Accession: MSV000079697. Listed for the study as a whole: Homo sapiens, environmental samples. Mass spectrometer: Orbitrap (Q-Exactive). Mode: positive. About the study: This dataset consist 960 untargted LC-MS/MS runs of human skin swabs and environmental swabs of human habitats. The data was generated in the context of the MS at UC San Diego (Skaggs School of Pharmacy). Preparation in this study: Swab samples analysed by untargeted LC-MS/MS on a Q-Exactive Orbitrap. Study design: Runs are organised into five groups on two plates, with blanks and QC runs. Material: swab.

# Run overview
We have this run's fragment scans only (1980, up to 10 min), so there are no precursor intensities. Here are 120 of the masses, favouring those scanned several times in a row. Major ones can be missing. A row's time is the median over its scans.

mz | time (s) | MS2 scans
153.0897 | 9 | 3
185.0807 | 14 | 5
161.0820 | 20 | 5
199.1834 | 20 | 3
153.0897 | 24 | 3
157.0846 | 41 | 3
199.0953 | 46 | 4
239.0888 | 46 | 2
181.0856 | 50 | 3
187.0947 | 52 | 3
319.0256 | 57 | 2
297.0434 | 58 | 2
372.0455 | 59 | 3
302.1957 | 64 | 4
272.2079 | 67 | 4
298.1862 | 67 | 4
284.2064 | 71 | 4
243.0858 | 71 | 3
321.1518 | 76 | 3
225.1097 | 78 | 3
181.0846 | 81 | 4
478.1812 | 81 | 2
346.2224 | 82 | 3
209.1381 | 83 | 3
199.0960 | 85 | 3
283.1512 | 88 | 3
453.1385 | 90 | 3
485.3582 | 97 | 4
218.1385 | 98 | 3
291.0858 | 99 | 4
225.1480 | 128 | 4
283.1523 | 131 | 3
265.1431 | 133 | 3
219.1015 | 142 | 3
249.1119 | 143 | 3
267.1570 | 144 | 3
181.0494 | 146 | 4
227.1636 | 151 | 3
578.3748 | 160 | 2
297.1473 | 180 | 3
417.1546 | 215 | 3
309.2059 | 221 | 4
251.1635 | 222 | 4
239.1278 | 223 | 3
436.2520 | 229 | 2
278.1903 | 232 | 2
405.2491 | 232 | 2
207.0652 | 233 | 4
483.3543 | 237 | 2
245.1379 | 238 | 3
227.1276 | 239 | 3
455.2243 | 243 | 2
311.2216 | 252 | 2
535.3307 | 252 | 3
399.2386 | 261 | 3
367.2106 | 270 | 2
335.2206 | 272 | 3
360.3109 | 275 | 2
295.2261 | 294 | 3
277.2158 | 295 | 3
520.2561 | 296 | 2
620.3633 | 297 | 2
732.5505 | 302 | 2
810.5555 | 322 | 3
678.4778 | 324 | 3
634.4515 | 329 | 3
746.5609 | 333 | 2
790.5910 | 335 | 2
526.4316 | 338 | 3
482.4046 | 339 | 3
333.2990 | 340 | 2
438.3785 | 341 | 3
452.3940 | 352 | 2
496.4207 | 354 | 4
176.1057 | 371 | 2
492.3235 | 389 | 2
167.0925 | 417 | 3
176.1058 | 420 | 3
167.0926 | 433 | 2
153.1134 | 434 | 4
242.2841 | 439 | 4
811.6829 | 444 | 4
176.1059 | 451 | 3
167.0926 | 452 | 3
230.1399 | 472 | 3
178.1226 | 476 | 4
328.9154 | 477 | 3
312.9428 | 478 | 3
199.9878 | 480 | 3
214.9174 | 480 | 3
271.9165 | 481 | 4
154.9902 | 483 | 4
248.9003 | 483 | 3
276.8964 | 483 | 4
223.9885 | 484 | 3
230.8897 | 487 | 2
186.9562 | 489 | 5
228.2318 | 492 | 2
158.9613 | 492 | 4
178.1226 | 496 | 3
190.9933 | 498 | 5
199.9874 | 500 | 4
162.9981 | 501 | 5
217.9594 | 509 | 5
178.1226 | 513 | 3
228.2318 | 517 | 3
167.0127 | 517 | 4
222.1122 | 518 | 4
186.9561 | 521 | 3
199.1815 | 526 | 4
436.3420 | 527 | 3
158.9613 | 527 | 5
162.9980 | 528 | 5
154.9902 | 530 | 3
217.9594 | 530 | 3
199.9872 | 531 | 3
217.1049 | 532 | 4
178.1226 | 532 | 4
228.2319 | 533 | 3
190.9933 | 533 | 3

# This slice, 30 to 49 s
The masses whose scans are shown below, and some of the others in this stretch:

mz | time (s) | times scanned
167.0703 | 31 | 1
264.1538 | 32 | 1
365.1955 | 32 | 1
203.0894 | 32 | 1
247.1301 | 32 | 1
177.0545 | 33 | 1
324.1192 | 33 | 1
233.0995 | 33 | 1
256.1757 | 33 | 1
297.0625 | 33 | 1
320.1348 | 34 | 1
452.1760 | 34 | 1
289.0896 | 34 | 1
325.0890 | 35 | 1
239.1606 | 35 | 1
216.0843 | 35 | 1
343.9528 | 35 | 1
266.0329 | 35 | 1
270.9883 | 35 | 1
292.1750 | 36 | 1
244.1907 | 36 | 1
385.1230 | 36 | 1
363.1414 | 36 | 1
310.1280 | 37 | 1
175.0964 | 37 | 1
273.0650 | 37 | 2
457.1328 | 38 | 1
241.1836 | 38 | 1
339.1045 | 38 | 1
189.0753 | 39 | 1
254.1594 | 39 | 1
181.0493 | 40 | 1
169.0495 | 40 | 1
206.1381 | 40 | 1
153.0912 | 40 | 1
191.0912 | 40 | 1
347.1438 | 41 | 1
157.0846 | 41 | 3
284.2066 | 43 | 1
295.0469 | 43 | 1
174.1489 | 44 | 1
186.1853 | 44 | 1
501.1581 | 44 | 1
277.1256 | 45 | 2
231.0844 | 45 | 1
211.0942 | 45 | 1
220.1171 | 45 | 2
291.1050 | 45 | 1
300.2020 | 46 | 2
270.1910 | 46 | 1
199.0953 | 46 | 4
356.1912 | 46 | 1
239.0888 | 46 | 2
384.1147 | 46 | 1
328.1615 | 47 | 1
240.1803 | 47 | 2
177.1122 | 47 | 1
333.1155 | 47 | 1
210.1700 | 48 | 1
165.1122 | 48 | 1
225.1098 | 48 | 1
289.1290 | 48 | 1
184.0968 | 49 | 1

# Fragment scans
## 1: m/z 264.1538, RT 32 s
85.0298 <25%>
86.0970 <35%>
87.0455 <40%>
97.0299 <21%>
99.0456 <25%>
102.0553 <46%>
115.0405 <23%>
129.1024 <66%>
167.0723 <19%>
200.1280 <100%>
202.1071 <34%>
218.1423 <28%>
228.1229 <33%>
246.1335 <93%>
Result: Low-mass fragments fit 129.1024 C6H13N2O+, 102.0553 C4H8NO2+, 86.0970 C5H12N+. Commonly read as 86.0970 (leucine or isoleucine immonium), though other structures fit.

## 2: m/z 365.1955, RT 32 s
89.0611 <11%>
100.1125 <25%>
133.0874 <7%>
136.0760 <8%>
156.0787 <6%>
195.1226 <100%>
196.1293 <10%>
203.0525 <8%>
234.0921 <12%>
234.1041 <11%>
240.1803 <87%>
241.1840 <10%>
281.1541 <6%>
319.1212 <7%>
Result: Low-mass fragments fit 136.0760 C8H10NO+, 100.1125 C6H14N+.

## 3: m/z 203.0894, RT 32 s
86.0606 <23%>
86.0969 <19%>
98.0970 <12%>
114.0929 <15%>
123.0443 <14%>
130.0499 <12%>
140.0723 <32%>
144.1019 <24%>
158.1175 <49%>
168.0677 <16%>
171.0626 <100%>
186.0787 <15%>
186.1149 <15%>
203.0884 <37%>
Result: Precursor loses CH4O to 171.0626. Low-mass fragments fit 130.0499 C5H8NO3+, 98.0970 C6H12N+, 86.0606 C4H8NO+.

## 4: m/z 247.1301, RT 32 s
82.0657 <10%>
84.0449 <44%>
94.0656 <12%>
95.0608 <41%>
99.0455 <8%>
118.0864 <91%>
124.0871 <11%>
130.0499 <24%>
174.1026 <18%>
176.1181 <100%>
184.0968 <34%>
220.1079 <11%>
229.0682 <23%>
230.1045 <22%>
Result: Ion formula probably C13H20NaO3+. Another ion of the same compound would help confirm this. Much of the strong signal is not assigned to this ion.

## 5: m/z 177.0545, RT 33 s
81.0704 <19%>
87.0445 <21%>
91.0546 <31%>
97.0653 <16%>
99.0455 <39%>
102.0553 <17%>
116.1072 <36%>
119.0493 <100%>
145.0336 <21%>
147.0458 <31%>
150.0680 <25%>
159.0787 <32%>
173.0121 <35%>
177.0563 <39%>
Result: Ion formula probably C10H9O3+.

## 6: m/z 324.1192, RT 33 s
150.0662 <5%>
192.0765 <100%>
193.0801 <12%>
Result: Precursor loses C5H8O4 to 192.0765. Tentative formulas, best first: C14H18N3O6+, score 0.30.

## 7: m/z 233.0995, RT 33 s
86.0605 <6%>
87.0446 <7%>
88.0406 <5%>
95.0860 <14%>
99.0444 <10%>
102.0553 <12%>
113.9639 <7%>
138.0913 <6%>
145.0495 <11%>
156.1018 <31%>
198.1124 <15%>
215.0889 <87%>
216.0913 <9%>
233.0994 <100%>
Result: Ion formula probably C8H18NaO6+. Another ion of the same compound would help confirm this. Confidence 0.50.
Peak formulas, by exact mass:
- 233.0994 C8H18NaO6+ (precursor)
- 215.0889 C8H16NaO5+ loss of H2O
- 145.0495 C6H9O4+
- 99.0444 C5H7O2+
- 95.0860 C7H11+
- 87.0446 C4H7O2+

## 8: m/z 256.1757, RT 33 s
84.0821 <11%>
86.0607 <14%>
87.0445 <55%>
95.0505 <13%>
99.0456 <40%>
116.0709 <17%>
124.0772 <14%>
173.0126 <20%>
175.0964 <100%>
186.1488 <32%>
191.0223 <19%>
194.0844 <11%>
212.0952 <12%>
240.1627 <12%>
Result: Ion formula probably C10H26NO6+. A better scan would help confirm this.

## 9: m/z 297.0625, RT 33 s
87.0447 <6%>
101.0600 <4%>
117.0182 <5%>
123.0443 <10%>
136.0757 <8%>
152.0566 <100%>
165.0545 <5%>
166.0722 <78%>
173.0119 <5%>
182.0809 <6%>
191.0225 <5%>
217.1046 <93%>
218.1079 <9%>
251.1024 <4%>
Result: Low-mass fragments fit 166.0722 C6H8N5O+, 136.0757 C8H10NO+, 123.0443 C7H7O2+, 87.0447 C4H7O2+.

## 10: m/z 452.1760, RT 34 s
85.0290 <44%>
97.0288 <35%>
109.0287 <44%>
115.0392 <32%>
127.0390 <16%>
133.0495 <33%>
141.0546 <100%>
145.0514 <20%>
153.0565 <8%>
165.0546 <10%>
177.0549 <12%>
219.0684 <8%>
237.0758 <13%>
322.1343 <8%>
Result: Ion C18H30NO12+, likely [M+NH4]+ of C18H26O12; structure open. Confidence 0.97.
Peak formulas, by exact mass:
- 237.0758 C12H13O5+
- 177.0549 C10H9O3+
- 165.0546 C9H9O3+
- 141.0546 C7H9O3+
- 133.0495 C5H9O4+
- 127.0390 C6H7O3+
- 115.0392 C5H7O3+
- 109.0287 C6H5O2+
- 97.0288 C5H5O2+
- 85.0290 C4H5O2+

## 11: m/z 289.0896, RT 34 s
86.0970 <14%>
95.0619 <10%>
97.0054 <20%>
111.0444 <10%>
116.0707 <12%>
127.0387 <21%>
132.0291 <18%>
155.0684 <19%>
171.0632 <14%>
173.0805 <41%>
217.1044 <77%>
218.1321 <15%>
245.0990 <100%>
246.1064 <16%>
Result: Low-mass fragments fit 116.0707 C5H10NO2+, 111.0444 C6H7O2+, 86.0970 C5H12N+.

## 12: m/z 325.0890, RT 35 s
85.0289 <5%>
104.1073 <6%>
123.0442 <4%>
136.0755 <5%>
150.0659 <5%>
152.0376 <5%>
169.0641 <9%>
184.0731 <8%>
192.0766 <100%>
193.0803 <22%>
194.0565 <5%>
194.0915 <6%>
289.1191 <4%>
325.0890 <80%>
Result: Ion formula probably C13H18NaO8+. A better scan would help confirm this. Confidence 0.84.
Peak formulas, by exact mass:
- 325.0890 C13H18NaO8+ (precursor)
- 169.0641 C12H9O+
- 85.0289 C4H5O2+

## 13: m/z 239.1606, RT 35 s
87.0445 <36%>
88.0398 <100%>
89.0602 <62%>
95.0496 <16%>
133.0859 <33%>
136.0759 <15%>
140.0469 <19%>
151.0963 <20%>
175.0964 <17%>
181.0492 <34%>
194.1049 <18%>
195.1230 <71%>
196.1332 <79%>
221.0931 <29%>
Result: Low-mass fragments fit 89.0602 C4H9O2+, 87.0445 C4H7O2+. Commonly read as 89.0602 (polyethylene glycol unit), though other structures fit.

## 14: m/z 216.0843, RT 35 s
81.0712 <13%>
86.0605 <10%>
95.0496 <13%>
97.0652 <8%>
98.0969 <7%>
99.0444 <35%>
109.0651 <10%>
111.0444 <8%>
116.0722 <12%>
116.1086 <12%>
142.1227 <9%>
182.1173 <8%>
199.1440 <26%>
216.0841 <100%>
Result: Low-mass fragments fit 86.0605 C4H8NO+.

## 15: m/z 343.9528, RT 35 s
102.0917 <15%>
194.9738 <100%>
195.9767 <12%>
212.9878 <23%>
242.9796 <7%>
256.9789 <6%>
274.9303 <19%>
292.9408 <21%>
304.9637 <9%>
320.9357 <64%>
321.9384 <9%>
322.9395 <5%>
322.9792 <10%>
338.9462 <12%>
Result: Likely inorganic or metal-containing ion. Confidence 0.65.

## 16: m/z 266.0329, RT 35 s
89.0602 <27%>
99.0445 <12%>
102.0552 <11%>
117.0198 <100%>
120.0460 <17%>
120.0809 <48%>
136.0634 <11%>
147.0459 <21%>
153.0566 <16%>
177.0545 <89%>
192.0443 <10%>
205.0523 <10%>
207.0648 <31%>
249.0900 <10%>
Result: Low-mass fragments fit 102.0552 C4H8NO2+, 99.0445 C5H7O2+, 89.0602 C4H9O2+. Commonly read as 89.0602 (polyethylene glycol unit), though other structures fit.

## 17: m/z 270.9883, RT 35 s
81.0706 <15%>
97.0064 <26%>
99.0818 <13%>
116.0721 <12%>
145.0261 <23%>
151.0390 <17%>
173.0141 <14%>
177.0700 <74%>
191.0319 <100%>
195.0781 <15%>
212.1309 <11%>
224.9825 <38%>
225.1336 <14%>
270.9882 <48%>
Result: Ion formula probably C8H8NaO7S+.

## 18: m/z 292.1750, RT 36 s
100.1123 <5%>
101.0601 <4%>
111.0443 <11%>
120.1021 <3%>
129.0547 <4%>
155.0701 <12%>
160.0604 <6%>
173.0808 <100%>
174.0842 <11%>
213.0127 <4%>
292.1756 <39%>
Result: Ion formula C13H26NO6+; adduct and structure open. Confidence 0.99.
Peak formulas, by exact mass:
- 292.1756 C13H26NO6+ (precursor)
- 173.0808 C8H13O4+
- 160.0604 C6H10NO4+
- 155.0701 C8H11O3+
- 111.0443 C6H7O2+
- 101.0601 C5H9O2+
- 100.1123 C6H14N+

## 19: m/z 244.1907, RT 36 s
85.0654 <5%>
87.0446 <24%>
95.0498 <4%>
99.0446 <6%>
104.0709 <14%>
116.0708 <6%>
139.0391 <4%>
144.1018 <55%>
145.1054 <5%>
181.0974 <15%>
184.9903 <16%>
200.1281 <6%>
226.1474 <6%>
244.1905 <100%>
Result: Ion C13H26NO3+, likely [M+H]+ of C13H25NO3; structure open. Confidence 0.81.
Peak formulas, by exact mass:
- 244.1905 C13H26NO3+ (precursor)
- 200.1281 C10H18NO3+ loss of C3H8
- 144.1018 C7H14NO2+
- 116.0708 C5H10NO2+
- 104.0709 C4H10NO2+
- 99.0446 C5H7O2+
- 95.0498 C6H7O+
- 87.0446 C4H7O2+
- 85.0654 C5H9O+

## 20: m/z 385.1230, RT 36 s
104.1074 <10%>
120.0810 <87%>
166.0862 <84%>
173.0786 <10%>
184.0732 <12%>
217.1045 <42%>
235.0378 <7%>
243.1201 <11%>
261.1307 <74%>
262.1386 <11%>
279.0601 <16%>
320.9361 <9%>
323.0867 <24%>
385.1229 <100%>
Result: Low-mass fragments fit 120.0810 C8H10N+, 104.1074 C5H14NO+. Commonly read as 120.0810 (phenylalanine immonium), though other structures fit.

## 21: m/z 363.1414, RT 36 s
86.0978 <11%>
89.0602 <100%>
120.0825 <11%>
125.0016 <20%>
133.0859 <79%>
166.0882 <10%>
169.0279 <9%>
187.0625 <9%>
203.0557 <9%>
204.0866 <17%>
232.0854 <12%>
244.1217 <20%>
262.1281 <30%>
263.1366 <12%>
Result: Low-mass fragments fit 89.0602 C4H9O2+. Commonly read as 89.0602 (polyethylene glycol unit), though other structures fit.

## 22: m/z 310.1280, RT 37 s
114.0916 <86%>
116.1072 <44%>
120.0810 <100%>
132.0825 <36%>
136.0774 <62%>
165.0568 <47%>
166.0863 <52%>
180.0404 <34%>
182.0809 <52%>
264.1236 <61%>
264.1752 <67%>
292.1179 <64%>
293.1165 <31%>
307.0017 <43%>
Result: Precursor loses H2O to 292.1179, CH2O2 to 264.1236. Low-mass fragments fit 120.0810 C8H10N+, 116.1072 C6H14NO+, 114.0916 C6H12NO+. Commonly read as 120.0810 (phenylalanine immonium), though other structures fit.

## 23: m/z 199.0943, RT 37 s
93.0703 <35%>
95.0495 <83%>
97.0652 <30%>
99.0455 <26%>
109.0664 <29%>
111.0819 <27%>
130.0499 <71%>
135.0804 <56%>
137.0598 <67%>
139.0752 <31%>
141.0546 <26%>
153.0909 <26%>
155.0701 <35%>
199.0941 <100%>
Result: Low-mass fragments fit 155.0701 C8H11O3+, 141.0546 C7H9O3+, 130.0499 C5H8NO3+.

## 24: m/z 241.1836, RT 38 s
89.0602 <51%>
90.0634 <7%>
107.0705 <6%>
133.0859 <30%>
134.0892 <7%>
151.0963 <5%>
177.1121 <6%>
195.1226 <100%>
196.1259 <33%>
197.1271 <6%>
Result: [M+NH4]+ of C10H22O5, probably 3,6,9,12-Tetraoxatetradecan-1-ol, CCOCCOCCOCCOCCO. Confidence 0.72. Likely class: Organooxygen compounds. The selected precursor is its M+1 isotope peak.

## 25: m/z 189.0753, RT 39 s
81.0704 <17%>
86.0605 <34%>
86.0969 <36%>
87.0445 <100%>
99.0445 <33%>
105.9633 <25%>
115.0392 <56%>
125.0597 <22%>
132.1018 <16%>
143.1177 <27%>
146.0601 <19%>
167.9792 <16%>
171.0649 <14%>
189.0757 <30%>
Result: Precursor loses H2O to 171.0649, CH2O2 + H2O to 125.0597. Low-mass fragments fit 125.0597 C7H9O2+, 115.0392 C5H7O3+, 99.0445 C5H7O2+, 87.0445 C4H7O2+, 86.0605 C4H8NO+, 81.0704 C6H9+.

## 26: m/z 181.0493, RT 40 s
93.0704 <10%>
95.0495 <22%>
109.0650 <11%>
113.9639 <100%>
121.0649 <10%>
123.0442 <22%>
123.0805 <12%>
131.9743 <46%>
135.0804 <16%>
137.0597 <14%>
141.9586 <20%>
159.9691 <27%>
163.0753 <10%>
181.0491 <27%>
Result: Ion formula probably C9H9O4+. This spectrum alone may not be enough to confirm it. Much of the strong signal is not assigned to this ion.

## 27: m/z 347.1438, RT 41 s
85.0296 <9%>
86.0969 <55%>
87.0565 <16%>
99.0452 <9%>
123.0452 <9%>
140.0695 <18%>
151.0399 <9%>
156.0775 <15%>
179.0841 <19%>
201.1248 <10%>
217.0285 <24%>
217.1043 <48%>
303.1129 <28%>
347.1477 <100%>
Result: Low-mass fragments fit 86.0969 C5H12N+. Commonly read as 86.0969 (leucine or isoleucine immonium), though other structures fit.

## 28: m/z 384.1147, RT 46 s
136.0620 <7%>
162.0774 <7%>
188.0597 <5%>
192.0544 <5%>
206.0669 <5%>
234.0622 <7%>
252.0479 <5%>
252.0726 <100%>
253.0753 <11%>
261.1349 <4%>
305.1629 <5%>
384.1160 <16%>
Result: Putatively S-N6-succinyladenosine (C14H17N5O8, [M+H]+): n1cn(C2OC(CO)C(O)C2O)c2ncnc(NC(CC(=O)O)C(=O)O)c12. Class: Purine nucleosides.
Peak formulas, by exact mass:
- 384.1160 C14H18N5O8+ (precursor)
- 252.0726 C9H10N5O4+ from *n1cnc2c(NC(CC(=O)O)C(=O)O)ncnc21
- 234.0622 C9H8N5O3+
- 162.0774 C7H8N5+
- 136.0620 C5H6N5+ protonated adenine

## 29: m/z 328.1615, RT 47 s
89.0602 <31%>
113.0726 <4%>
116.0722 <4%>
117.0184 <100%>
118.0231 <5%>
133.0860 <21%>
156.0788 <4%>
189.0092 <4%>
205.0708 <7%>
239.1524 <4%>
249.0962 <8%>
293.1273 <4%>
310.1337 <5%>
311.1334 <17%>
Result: [M+NH4]+ of C12H22O9; best candidate, uncertain: O=C(O)C(=O)OCCOCCOCCOCCOCCO. Confidence 0.65. Likely class: Carboxylic acids and derivatives.
Ranked candidates for C12H22O9 [M+NH4]+:
- O=C(O)C(=O)OCCOCCOCCOCCOCCO, p=0.65
- something else, p=0.35
Peak formulas, by exact mass:
- 311.1334 C12H23O9+ loss of NH3
- 249.0962 C10H17O7+
- 117.0184 C4H5O4+
- 89.0602 C4H9O2+

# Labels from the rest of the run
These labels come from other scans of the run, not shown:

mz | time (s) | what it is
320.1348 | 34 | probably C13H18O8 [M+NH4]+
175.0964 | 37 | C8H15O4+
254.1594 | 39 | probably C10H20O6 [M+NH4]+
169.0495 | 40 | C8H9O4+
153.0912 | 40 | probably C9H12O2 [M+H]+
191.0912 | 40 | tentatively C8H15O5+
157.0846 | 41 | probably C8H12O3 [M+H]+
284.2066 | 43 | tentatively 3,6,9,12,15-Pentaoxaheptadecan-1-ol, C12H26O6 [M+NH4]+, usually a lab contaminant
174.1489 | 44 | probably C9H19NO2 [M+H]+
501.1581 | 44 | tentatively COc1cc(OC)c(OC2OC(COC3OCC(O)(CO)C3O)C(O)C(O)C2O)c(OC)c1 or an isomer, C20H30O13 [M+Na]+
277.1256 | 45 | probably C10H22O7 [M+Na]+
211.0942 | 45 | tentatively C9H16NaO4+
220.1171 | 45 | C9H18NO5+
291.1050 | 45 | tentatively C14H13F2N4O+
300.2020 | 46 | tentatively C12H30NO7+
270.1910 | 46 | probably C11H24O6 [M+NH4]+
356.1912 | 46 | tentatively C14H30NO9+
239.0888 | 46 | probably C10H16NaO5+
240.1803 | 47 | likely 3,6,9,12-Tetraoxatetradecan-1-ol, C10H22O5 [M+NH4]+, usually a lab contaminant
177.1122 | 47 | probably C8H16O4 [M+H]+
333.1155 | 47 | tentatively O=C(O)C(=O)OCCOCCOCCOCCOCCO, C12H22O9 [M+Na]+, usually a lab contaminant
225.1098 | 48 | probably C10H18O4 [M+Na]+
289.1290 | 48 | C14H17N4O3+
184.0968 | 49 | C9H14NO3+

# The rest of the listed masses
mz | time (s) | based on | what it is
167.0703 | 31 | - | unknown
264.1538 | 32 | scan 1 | unknown
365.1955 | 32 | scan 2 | unknown
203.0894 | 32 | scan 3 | unknown
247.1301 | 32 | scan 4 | tentatively C13H20NaO3+ (the spectrum may be mixed)
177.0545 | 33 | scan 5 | tentatively C10H9O3+
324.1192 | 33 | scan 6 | unknown
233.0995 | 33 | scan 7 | tentatively C8H18NaO6+
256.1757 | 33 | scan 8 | tentatively C10H26NO6+
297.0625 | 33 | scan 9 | unknown
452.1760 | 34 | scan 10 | probably C18H26O12 [M+NH4]+
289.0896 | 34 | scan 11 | unknown
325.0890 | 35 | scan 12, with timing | probably [M+Na]+ of the molecule that gives 320.1348 (C13H18O8)
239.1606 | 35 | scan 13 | unknown
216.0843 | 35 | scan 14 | unknown
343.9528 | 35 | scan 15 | probably an inorganic or metal-containing ion
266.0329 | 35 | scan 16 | unknown
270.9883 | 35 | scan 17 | tentatively C8H8NaO7S+
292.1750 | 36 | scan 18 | C13H26NO6+
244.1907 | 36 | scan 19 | probably C13H25NO3 [M+H]+
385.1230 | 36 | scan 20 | unknown
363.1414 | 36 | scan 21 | unknown
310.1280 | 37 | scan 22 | unknown
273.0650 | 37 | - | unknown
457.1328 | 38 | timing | probably [M+Na]+ of the molecule that gives 452.1760 (C18H26O12)
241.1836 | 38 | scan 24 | perhaps an isotope peak of C10H26NO5+
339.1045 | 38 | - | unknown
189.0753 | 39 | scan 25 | unknown
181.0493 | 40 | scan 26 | tentatively C9H9O4+ (the spectrum may be mixed)
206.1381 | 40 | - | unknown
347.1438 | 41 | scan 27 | unknown
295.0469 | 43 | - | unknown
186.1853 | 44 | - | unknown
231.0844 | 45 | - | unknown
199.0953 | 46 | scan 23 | unknown
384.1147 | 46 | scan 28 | putatively S-N6-succinyladenosine, C14H17N5O8 [M+H]+
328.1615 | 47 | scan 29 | tentatively O=C(O)C(=O)OCCOCCOCCOCCOCCO, C12H22O9 [M+NH4]+, usually a lab contaminant
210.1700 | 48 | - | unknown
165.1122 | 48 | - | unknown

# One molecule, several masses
- At 34 s, 2 masses probably come from one molecule, C13H18O8: 320.1348 [M+NH4]+ and 325.0890 [M+Na]+.
- At 34 s, 2 masses probably come from one molecule, C18H26O12: 452.1760 [M+NH4]+ and 457.1328 [M+Na]+.